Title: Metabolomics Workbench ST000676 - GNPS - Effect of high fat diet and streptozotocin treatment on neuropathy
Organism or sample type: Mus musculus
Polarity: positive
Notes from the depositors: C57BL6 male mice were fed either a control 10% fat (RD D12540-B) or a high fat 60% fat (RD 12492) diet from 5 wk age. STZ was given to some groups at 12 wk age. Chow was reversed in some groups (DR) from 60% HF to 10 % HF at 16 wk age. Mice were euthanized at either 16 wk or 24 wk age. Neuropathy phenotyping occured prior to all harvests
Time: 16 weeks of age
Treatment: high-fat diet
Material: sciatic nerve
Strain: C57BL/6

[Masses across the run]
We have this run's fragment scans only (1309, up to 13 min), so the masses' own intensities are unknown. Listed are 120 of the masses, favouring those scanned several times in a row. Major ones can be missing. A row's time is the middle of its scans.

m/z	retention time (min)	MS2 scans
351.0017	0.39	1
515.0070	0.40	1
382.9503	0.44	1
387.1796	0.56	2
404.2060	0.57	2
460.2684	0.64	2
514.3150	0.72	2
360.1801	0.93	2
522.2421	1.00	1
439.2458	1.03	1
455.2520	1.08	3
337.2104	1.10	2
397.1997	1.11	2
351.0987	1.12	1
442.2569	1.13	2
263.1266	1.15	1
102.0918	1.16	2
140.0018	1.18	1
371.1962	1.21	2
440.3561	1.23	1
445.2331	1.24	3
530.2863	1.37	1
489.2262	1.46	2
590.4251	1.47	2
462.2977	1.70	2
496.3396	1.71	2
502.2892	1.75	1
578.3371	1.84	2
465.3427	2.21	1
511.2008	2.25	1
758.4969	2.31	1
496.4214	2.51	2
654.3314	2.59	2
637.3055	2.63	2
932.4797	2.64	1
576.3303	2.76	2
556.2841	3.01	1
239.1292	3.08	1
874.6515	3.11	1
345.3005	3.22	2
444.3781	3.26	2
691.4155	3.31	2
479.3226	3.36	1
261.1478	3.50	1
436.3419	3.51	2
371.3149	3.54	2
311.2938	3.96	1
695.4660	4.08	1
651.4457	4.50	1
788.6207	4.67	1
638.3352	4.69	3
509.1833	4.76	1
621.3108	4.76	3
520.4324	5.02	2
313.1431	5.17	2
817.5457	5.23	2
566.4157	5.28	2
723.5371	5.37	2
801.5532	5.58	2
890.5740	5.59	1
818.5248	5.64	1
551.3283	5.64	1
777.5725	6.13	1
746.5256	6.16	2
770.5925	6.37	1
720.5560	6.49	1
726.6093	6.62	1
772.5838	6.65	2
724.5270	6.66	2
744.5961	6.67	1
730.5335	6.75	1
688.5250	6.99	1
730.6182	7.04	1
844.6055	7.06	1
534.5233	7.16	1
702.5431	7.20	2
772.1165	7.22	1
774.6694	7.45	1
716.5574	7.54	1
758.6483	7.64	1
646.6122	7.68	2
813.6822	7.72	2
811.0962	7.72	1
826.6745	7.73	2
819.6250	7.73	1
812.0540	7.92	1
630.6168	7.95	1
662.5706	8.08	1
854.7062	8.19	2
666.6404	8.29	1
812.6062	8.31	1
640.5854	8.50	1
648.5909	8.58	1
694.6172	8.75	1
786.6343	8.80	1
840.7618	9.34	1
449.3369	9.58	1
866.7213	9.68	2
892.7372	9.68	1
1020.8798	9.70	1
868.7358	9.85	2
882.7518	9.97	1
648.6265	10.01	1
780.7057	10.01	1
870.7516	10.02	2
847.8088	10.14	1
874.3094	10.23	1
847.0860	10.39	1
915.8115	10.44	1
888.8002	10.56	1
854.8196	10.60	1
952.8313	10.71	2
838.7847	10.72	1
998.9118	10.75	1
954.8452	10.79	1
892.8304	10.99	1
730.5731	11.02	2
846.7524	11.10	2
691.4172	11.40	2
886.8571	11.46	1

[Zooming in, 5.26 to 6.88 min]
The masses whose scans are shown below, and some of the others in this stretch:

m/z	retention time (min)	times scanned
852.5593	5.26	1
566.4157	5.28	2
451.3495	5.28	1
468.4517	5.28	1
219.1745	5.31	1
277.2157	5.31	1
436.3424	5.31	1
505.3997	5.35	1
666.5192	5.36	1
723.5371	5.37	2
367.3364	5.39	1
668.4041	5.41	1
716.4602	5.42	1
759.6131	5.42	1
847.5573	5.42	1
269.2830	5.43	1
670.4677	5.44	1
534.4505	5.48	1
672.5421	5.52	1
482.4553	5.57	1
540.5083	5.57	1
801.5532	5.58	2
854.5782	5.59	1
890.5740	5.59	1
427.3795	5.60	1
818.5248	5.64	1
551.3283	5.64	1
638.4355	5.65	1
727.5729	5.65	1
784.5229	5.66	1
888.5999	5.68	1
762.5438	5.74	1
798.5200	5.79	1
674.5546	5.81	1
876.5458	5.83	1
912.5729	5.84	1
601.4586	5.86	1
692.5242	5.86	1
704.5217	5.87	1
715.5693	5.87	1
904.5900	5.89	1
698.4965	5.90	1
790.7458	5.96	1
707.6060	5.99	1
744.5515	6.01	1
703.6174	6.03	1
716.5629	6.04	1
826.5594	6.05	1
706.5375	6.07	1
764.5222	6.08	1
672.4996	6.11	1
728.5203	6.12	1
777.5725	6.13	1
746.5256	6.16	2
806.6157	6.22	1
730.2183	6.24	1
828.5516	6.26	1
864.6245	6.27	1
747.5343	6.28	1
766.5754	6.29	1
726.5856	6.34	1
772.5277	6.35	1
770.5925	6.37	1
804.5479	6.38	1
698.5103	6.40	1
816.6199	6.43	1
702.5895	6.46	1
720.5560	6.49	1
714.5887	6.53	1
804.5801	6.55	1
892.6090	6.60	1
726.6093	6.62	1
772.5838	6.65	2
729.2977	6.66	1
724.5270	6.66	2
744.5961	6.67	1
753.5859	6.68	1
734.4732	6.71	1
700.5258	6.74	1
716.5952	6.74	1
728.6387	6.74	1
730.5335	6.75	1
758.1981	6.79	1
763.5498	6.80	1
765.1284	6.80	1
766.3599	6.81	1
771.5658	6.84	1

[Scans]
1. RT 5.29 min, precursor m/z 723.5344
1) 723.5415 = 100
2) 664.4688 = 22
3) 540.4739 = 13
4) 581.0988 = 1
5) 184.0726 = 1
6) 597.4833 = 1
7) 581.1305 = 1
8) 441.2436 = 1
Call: C39H77N2NaO6P+; most likely C39H77N2O6P as [M+Na]+. No structure assigned. Likely class: Sphingolipids.
Peak assignments:
  m/z 723.5415 C39H77N2NaO6P+ (precursor)
  m/z 664.4688 C36H68NNaO6P+ loss of C3H9N

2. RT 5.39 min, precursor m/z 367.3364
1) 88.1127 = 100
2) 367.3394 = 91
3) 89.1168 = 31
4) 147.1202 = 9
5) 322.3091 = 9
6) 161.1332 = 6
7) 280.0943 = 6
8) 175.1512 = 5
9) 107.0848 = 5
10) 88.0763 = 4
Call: Small ions: 161.1332 C12H17+, 88.1127 C5H14N+. No formula scored well. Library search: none.

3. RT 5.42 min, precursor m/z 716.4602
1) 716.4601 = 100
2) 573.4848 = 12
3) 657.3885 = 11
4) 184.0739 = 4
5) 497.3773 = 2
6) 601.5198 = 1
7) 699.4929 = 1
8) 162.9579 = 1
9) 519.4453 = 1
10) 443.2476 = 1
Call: Best ion formula, uncertain: C39H68NNaO7P+.
Peak assignments:
  m/z 716.4601 C39H68NNaO7P+ (precursor)
  m/z 657.3885 C36H59NaO7P+ loss of C3H9N

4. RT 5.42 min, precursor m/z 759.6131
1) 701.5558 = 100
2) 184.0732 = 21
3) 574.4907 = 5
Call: Best ion formula, uncertain: C44H85N2NaO4P+. This scan alone may not settle the call.
Peak assignments:
  m/z 701.5558 C42H79NaO4P+ loss of C2H6N2

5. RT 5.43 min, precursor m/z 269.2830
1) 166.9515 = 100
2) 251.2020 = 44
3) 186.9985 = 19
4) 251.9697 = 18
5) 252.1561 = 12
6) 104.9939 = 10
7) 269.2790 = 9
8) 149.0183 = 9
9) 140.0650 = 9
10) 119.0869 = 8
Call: Best ion formula, uncertain: C18H37O+. This scan alone may not settle the call. Much of the strong signal is not assigned to this ion.

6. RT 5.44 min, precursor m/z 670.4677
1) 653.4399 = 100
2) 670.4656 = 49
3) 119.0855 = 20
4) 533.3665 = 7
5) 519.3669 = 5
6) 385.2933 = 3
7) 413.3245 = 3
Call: C40H64NO7+; most likely C40H60O7 as [M+NH4]+. No structure assigned.
Peak assignments:
  m/z 670.4656 C40H64NO7+ (precursor)
  m/z 653.4399 C40H61O7+ loss of NH3
  m/z 519.3669 C31H51O6+ loss of C9H13NO
  m/z 119.0855 C9H11+

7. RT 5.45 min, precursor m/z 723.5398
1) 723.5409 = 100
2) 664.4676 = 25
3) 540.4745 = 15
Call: Tentatively the lipid SM 34:2;O2 (C39H77N2O6P, [M+Na]+).
Peak assignments:
  m/z 723.5409 C39H77N2NaO6P+ (precursor)
  m/z 664.4676 C36H68NNaO6P+ loss of C3H9N

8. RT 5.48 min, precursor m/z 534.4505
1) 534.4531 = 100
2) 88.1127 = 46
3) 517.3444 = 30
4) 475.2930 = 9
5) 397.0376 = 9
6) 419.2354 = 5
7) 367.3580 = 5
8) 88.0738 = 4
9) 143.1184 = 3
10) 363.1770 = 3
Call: Small ions: 143.1184 C7H15N2O+, 88.1127 C5H14N+. No formula scored well. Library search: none.

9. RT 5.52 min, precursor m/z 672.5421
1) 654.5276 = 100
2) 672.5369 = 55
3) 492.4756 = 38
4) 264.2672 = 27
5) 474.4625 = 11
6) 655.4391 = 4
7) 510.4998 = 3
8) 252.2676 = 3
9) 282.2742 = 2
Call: Probably HexCer 32:1;O2, C38H73NO8, as [M+H]+.
Peak assignments:
  m/z 672.5369 C38H74NO8+ (precursor)
  m/z 654.5276 C38H72NO7+ loss of H2O
  m/z 492.4756 C32H62NO2+ loss of C6H12O6
  m/z 264.2672 C18H34N+

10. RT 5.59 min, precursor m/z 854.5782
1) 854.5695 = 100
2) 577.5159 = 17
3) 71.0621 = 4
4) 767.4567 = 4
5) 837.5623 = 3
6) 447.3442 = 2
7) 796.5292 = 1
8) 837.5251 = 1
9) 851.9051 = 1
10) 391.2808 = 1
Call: The ion is best explained as C43H85NO13P+.
Peak assignments:
  m/z 854.5695 C43H85NO13P+ (precursor)
  m/z 796.5292 C40H79NO12P+ loss of C3H6O
  m/z 577.5159 C37H69O4+
  m/z 447.3442 C28H47O4+
  m/z 391.2808 C24H39O4+

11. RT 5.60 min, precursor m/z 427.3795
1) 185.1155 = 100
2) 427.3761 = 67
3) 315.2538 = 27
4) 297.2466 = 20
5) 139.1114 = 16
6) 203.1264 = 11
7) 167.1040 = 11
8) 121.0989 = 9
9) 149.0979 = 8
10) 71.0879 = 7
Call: C26H51O4+; most likely C26H50O4 as [M+H]+. No structure assigned. Likely class: Fatty Acyls. This scan alone may not settle the call.
Peak assignments:
  m/z 427.3761 C26H51O4+ (precursor)
  m/z 315.2538 C18H35O4+ loss of C8H16
  m/z 203.1264 C10H19O4+
  m/z 185.1155 C10H17O3+
  m/z 139.1114 C9H15O+
Candidates for C26H50O4 [M+H]+, with the chance of each:
  Dioctyl sebacate, CCCCCCCCOC(=O)CCCCCCCCC(=O)OCCCCCCCC (29%)
  bis (2ethylhexyl) sebacate, CCCCC(CC)COC(=O)CCCCCCCCC(=O)OCC(CC)CCCC (11%)
  bis(2-ethylhexyl) 2-methylnonanedioate, CCCCC(CC)COC(=O)CCCCCCC(C)C(=O)OCC(CC)CCCC (5%)
  10-O-(2-ethylhexyl) 1-O-octyl decanedioate, CCCCCCCCOC(=O)CCCCCCCCC(=O)OCC(CC)CCCC (4%)
  none of these (51%)

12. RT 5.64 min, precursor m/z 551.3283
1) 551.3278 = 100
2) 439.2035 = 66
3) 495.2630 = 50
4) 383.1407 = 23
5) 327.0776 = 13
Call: Tentatively bis(2,4-ditert-butylphenyl) phenyl phosphate, CC(C)(C)c1ccc(OP(=O)(Oc2ccccc2)Oc2ccc(C(C)(C)C)cc2C(C)(C)C)c(C(C)(C)C)c1 (C34H47O4P, [M+H]+). Likely class: Organic phosphoric acids and derivatives.
Peak assignments:
  m/z 551.3278 C34H48O4P+ (precursor)
  m/z 495.2630 C30H40O4P+ loss of C4H8
  m/z 439.2035 C26H32O4P+ loss of C8H16
  m/z 383.1407 C22H24O4P+ loss of C12H24
  m/z 327.0776 C18H16O4P+
Candidates for C34H47O4P [M+H]+, with the chance of each:
  bis(2,4-ditert-butylphenyl) phenyl phosphate, CC(C)(C)c1ccc(OP(=O)(Oc2ccccc2)Oc2ccc(C(C)(C)C)cc2C(C)(C)C)c(C(C)(C)C)c1 (55%)
  none of these (45%)

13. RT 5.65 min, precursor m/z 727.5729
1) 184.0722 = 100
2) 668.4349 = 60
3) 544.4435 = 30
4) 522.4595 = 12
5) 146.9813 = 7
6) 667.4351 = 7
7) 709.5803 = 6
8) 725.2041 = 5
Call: Composition C41H80N2O6P+; not identified further. This scan alone may not settle the call.

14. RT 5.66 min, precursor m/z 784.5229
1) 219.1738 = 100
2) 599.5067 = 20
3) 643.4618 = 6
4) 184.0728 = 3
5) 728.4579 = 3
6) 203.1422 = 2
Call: C48H70N3O6+; most likely C48H69N3O6 as [M+H]+. No structure assigned.
Peak assignments:
  m/z 643.4618 C45H59N2O+
  m/z 219.1738 C15H23O+

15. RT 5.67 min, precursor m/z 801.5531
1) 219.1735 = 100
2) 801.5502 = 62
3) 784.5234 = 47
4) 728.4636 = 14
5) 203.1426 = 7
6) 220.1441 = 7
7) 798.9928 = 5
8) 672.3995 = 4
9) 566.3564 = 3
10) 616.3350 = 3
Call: Tentatively Irganox 3114, CC(C)(C)c1cc(Cn2c(=O)n(Cc3cc(C(C)(C)C)c(O)c(C(C)(C)C)c3)c(=O)n(Cc3cc(C(C)(C)C)c(O)c(C(C)(C)C)c3)c2=O)cc(C(C)(C)C)c1O (C48H69N3O6, [M+NH4]+). Likely class: Benzene and substituted derivatives.
Peak assignments:
  m/z 801.5502 C48H73N4O6+ (precursor)
  m/z 784.5234 C48H70N3O6+ loss of NH3
  m/z 728.4636 C44H62N3O6+ loss of C4H11N
  m/z 220.1441 C12H18N3O+
  m/z 219.1735 C15H23O+
  m/z 203.1426 C14H19O+
Candidates for C48H69N3O6 [M+NH4]+, with the chance of each:
  Irganox 3114, CC(C)(C)c1cc(Cn2c(=O)n(Cc3cc(C(C)(C)C)c(O)c(C(C)(C)C)c3)c(=O)n(Cc3cc(C(C)(C)C)c(O)c(C(C)(C)C)c3)c2=O)cc(C(C)(C)C)c1O (66%)
  none of these (34%)

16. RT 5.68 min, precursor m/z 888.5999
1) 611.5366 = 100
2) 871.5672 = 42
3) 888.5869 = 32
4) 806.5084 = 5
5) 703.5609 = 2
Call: C47H87NO12P+; most likely C47H83O12P as [M+NH4]+. No structure assigned. Likely class: Glycerophospholipids.
Peak assignments:
  m/z 888.5869 C47H87NO12P+ (precursor)
  m/z 871.5672 C47H84O12P+ loss of NH3
  m/z 611.5366 C41H71O3+

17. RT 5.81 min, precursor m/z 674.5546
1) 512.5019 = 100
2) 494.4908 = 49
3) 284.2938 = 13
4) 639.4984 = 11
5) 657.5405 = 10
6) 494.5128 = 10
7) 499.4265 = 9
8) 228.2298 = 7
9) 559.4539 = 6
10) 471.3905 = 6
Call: Tentatively the lipid HexCer 32:0;O2 (C38H75NO8, [M+H]+).
Peak assignments:
  m/z 559.4539 C32H63O7+ loss of C6H13NO
  m/z 512.5019 C32H66NO3+ loss of C6H10O5
  m/z 494.4908 C32H64NO2+ loss of C6H12O6
  m/z 284.2938 C18H38NO+

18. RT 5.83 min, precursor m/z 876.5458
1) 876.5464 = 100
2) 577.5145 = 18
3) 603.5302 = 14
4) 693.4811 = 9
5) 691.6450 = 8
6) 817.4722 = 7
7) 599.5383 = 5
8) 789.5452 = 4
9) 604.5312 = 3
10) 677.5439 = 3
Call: Probably PC 42:10, C50H80NO8P, as [M+Na]+. This scan alone may not settle the call.
Peak assignments:
  m/z 876.5464 C50H80NNaO8P+ (precursor)
  m/z 817.4722 C47H71NaO8P+ loss of C3H9N

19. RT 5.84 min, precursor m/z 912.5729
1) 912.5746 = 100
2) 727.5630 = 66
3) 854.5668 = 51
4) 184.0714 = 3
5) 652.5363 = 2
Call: Composition C52H83NO10P+; not identified further.

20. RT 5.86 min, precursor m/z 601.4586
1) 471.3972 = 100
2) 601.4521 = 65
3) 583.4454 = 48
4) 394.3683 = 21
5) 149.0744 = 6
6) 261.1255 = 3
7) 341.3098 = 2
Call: Precursor loses H2O to 583.4454. Candidate ion formulas, none certain: C36H61N2O5+ 0.73. Top candidate: [M+H]+ of C36H60N2O5. Assuming C36H61N2O5+: fragments: 583.4454 C36H59N2O4+, 394.3683 C25H48NO2+. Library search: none.

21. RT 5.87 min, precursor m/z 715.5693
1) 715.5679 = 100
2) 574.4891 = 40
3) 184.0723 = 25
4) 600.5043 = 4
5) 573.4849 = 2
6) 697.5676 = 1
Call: Best ion formula, uncertain: C40H80N2O6P+.

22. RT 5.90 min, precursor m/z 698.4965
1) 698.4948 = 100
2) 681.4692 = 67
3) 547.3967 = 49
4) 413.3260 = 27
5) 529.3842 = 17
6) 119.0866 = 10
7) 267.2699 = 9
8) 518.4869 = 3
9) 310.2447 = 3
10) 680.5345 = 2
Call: Best ion formula, uncertain: C42H68NO7+.
Peak assignments:
  m/z 698.4948 C42H68NO7+ (precursor)
  m/z 681.4692 C42H65O7+ loss of NH3
  m/z 547.3967 C33H55O6+ loss of C9H13NO
  m/z 529.3842 C33H53O5+ loss of C9H15NO2
  m/z 413.3260 C24H45O5+
  m/z 267.2699 C18H35O+
Candidates for C42H64O7 [M+NH4]+, with the chance of each:
  CCCCCCCCCCCCCCCCCC(=O)OCC(O)C1OC(c2ccc(C)c(C)c2)OC2COC(c3ccc(C)c(C)c3)OC21 (23%)
  none of these (77%)

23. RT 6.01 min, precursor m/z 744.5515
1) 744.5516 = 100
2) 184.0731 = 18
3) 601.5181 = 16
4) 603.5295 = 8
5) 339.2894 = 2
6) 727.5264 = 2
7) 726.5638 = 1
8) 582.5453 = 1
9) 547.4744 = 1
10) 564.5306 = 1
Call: Best ion formula, uncertain: C41H79NO8P+. Likely class: Glycerophospholipids.
Peak assignments:
  m/z 744.5516 C41H79NO8P+ (precursor)
  m/z 727.5264 C41H76O8P+ loss of NH3
  m/z 601.5181 C39H69O4+
  m/z 582.5453 C36H72NO4+ loss of C5H7O4P
  m/z 564.5306 C36H70NO3+ loss of C5H9O5P
  m/z 339.2894 C21H39O3+
  m/z 184.0731 C5H15NO4P+

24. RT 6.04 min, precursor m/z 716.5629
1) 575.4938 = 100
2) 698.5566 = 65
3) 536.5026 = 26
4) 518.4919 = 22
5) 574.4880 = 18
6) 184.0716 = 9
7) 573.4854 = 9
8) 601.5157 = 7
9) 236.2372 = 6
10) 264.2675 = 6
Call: Composition C40H78NO9+; not identified further.

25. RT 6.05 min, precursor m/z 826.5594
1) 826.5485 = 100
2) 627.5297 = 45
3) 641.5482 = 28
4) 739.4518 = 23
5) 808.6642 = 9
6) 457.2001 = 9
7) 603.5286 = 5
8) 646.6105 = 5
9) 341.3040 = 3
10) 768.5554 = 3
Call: [M+H]+ of PS 39:4, C45H80NO10P (rule-based lipid annotation).
Peak assignments:
  m/z 826.5485 C45H81NO10P+ (precursor)
  m/z 739.4518 C40H68O10P+ loss of C5H13N
  m/z 646.6105 C42H80NO3+ loss of C3HO7P
  m/z 641.5482 C42H73O4+ loss of C3H8NO6P
  m/z 457.2001 C22H34O8P+
  m/z 341.3040 C21H41O3+

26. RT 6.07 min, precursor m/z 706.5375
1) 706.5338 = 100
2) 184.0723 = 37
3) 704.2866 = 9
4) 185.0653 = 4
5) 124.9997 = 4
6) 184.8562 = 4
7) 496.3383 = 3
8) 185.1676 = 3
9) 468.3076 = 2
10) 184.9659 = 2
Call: Lipid: PC 30:0 (C38H76NO8P, [M+H]+).
Peak assignments:
  m/z 706.5338 C38H77NO8P+ (precursor)
  m/z 496.3383 C24H51NO7P+
  m/z 468.3076 C22H47NO7P+
  m/z 184.0723 C5H15NO4P+
  m/z 124.9997 C2H6O4P+

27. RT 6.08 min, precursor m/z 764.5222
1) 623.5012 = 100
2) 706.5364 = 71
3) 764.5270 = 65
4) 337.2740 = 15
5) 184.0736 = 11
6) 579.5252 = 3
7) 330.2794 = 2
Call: Composition C43H75NO8P+; not identified further.

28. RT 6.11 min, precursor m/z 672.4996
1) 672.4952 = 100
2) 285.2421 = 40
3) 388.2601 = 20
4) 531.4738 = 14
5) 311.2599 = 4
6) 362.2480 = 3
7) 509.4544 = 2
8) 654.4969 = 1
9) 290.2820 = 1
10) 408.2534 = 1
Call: Tentatively the lipid PE O-32:3 (C37H70NO7P, [M+H]+).
Peak assignments:
  m/z 672.4952 C37H71NO7P+ (precursor)
  m/z 531.4738 C35H63O3+ loss of C2H8NO4P
  m/z 509.4544 C32H61O4+ loss of C5H10NO3P
  m/z 388.2601 C20H39NO4P+
  m/z 362.2480 C25H32NO+
  m/z 285.2421 C17H33O3+

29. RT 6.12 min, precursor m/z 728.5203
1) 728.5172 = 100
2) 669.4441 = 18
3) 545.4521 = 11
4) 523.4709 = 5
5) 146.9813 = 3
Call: Comes out with scan 26, and the two masses fit one molecule, C38H76NO8P, as [M+H]+ there and [M+Na]+ here. That would make the ion C38H76NNaO8P+.
Peak assignments:
  m/z 728.5172 C38H76NNaO8P+ (precursor)
  m/z 669.4441 C35H67NaO8P+ loss of C3H9N
  m/z 146.9813 C2H5NaO4P+

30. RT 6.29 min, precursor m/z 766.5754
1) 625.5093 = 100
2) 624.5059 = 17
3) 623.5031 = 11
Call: Best ion formula, uncertain: C44H81NO7P+. Likely class: Glycerophospholipids.

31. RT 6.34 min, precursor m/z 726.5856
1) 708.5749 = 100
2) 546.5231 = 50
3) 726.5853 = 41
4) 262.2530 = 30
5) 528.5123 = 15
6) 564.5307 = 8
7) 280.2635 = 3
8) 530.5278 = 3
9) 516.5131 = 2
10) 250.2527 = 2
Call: Tentatively the lipid HexCer 36:2;O2 (C42H79NO8, [M+H]+).
Peak assignments:
  m/z 726.5853 C42H80NO8+ (precursor)
  m/z 708.5749 C42H78NO7+ loss of H2O
  m/z 564.5307 C36H70NO3+ loss of C6H10O5
  m/z 546.5231 C36H68NO2+ loss of C6H12O6
  m/z 528.5123 C36H66NO+ loss of C6H14O7
  m/z 262.2530 C18H32N+

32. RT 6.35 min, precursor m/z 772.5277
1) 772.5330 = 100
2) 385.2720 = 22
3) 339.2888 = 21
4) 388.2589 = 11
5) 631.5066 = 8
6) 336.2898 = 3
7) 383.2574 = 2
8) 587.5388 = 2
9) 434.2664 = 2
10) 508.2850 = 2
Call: Probably PE O-40:9, C45H74NO7P, as [M+H]+.
Peak assignments:
  m/z 772.5330 C45H75NO7P+ (precursor)
  m/z 631.5066 C43H67O3+ loss of C2H8NO4P
  m/z 587.5388 C39H71O3+ loss of C6H4NO4P
  m/z 508.2850 C27H43NO6P+
  m/z 388.2589 C20H39NO4P+
  m/z 339.2888 C21H39O3+
  m/z 336.2898 C21H38NO2+

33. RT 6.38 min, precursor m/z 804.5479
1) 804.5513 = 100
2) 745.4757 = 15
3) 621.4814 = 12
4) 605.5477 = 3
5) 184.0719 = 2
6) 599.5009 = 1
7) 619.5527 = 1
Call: C44H80NNaO8P+; most likely C44H80NO8P as [M+Na]+. No structure assigned. Likely class: Glycerophospholipids.
Peak assignments:
  m/z 804.5513 C44H80NNaO8P+ (precursor)
  m/z 745.4757 C41H71NaO8P+ loss of C3H9N

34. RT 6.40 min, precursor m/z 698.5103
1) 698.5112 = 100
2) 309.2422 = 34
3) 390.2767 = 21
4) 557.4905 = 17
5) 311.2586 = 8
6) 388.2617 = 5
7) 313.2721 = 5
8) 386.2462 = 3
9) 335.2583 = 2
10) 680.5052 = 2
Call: C39H73NO7P+; most likely C39H72NO7P as [M+H]+. No structure assigned. Likely class: Glycerophospholipids.
Peak assignments:
  m/z 698.5112 C39H73NO7P+ (precursor)
  m/z 680.5052 C39H71NO6P+ loss of H2O
  m/z 557.4905 C37H65O3+ loss of C2H8NO4P
  m/z 390.2767 C20H41NO4P+
  m/z 388.2617 C20H39NO4P+
  m/z 386.2462 C20H37NO4P+
  m/z 335.2583 C21H35O3+
  m/z 313.2721 C19H37O3+
  m/z 311.2586 C19H35O3+
  m/z 309.2422 C19H33O3+

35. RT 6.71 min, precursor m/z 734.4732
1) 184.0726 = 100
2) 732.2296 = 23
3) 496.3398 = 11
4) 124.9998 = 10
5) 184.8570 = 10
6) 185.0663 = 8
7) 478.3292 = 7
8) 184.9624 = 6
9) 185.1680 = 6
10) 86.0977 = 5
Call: Best ion formula, uncertain: C41H69NO8P+. Likely class: Glycerophospholipids.
Peak assignments:
  m/z 184.0726 C5H15NO4P+
  m/z 124.9998 C2H6O4P+

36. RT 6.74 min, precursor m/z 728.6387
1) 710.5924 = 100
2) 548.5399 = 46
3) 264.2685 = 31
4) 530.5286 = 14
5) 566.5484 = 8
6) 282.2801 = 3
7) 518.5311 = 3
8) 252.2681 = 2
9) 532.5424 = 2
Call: Best ion formula, uncertain: C43H86NO7+.

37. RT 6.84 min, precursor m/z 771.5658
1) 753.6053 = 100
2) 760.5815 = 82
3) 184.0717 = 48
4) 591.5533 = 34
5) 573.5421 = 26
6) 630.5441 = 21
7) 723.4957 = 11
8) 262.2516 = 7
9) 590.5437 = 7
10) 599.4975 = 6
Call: Best ion formula, uncertain: C42H80N2O8P+. This ion alone may not settle the call.

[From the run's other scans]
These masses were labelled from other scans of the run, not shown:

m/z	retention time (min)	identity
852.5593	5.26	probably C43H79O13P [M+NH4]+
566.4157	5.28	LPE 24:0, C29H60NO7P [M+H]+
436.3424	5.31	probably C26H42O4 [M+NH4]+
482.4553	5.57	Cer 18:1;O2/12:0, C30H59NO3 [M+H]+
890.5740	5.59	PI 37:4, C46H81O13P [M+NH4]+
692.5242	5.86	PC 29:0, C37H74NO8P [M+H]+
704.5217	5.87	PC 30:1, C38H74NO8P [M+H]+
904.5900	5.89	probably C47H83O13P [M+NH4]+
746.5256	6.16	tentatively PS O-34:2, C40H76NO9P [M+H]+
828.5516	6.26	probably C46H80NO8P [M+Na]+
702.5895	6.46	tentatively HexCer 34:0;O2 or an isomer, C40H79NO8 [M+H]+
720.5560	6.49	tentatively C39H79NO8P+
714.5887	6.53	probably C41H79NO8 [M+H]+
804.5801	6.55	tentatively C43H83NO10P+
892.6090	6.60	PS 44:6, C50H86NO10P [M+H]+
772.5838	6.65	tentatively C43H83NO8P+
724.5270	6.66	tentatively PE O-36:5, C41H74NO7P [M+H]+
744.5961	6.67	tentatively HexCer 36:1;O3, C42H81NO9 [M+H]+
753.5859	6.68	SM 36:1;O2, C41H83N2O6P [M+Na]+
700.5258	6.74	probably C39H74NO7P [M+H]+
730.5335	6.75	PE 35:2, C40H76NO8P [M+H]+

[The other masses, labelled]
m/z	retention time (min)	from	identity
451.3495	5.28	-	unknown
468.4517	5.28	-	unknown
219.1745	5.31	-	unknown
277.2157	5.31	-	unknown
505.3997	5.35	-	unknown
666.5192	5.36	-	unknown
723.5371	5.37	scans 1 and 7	tentatively SM 34:2;O2, C39H77N2O6P [M+Na]+
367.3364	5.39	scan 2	unknown
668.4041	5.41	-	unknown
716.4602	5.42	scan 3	tentatively C39H68NNaO7P+
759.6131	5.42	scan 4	tentatively C44H85N2NaO4P+
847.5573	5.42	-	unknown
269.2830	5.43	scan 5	tentatively C18H37O+ (the spectrum may be mixed)
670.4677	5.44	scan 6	probably C40H60O7 [M+NH4]+
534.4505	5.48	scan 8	unknown
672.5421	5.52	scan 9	likely HexCer 32:1;O2, C38H73NO8 [M+H]+
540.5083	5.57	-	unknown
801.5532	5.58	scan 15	tentatively Irganox 3114, C48H69N3O6 [M+NH4]+, usually a lab contaminant
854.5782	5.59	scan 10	C43H85NO13P+
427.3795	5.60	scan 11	probably C26H50O4 [M+H]+
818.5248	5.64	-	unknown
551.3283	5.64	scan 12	tentatively bis(2,4-ditert-butylphenyl) phenyl phosphate, C34H47O4P [M+H]+, usually a lab contaminant
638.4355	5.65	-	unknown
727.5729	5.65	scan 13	probably C41H80N2O6P+
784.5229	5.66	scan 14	probably C48H69N3O6 [M+H]+
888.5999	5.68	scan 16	probably C47H83O12P [M+NH4]+
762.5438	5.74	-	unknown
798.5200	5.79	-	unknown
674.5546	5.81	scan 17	tentatively HexCer 32:0;O2, C38H75NO8 [M+H]+
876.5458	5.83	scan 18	likely PC 42:10, C50H80NO8P [M+Na]+
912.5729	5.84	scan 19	probably C52H83NO10P+
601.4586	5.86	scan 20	unknown
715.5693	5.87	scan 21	tentatively C40H80N2O6P+
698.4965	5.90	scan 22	tentatively C42H68NO7+
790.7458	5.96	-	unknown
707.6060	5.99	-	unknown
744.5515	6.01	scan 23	tentatively C41H79NO8P+
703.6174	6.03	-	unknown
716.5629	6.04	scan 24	probably C40H78NO9+
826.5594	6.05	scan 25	PS 39:4, C45H80NO10P [M+H]+
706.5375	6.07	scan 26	PC 30:0, C38H76NO8P [M+H]+
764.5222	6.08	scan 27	probably C43H75NO8P+
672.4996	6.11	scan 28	tentatively PE O-32:3, C37H70NO7P [M+H]+
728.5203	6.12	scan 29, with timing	probably [M+Na]+ of the molecule that gives 706.5375 (PC 30:0)
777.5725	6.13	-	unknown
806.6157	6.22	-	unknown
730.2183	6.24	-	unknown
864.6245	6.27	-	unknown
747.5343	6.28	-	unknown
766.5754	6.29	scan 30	tentatively C44H81NO7P+
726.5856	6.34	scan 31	tentatively HexCer 36:2;O2, C42H79NO8 [M+H]+
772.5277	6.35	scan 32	likely PE O-40:9, C45H74NO7P [M+H]+
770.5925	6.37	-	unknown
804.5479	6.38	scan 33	probably C44H80NO8P [M+Na]+
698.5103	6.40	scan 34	probably C39H72NO7P [M+H]+
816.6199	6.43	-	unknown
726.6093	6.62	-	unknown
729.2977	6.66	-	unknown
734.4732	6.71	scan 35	tentatively C41H69NO8P+
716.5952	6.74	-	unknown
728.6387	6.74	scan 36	tentatively C43H86NO7+
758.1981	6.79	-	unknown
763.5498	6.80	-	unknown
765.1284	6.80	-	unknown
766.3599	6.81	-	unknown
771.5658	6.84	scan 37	tentatively C42H80N2O8P+

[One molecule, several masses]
- At 6.07 min, 2 masses probably come from one molecule, PC 30:0 (C38H76NO8P): 706.5375 [M+H]+ and 728.5203 [M+Na]+.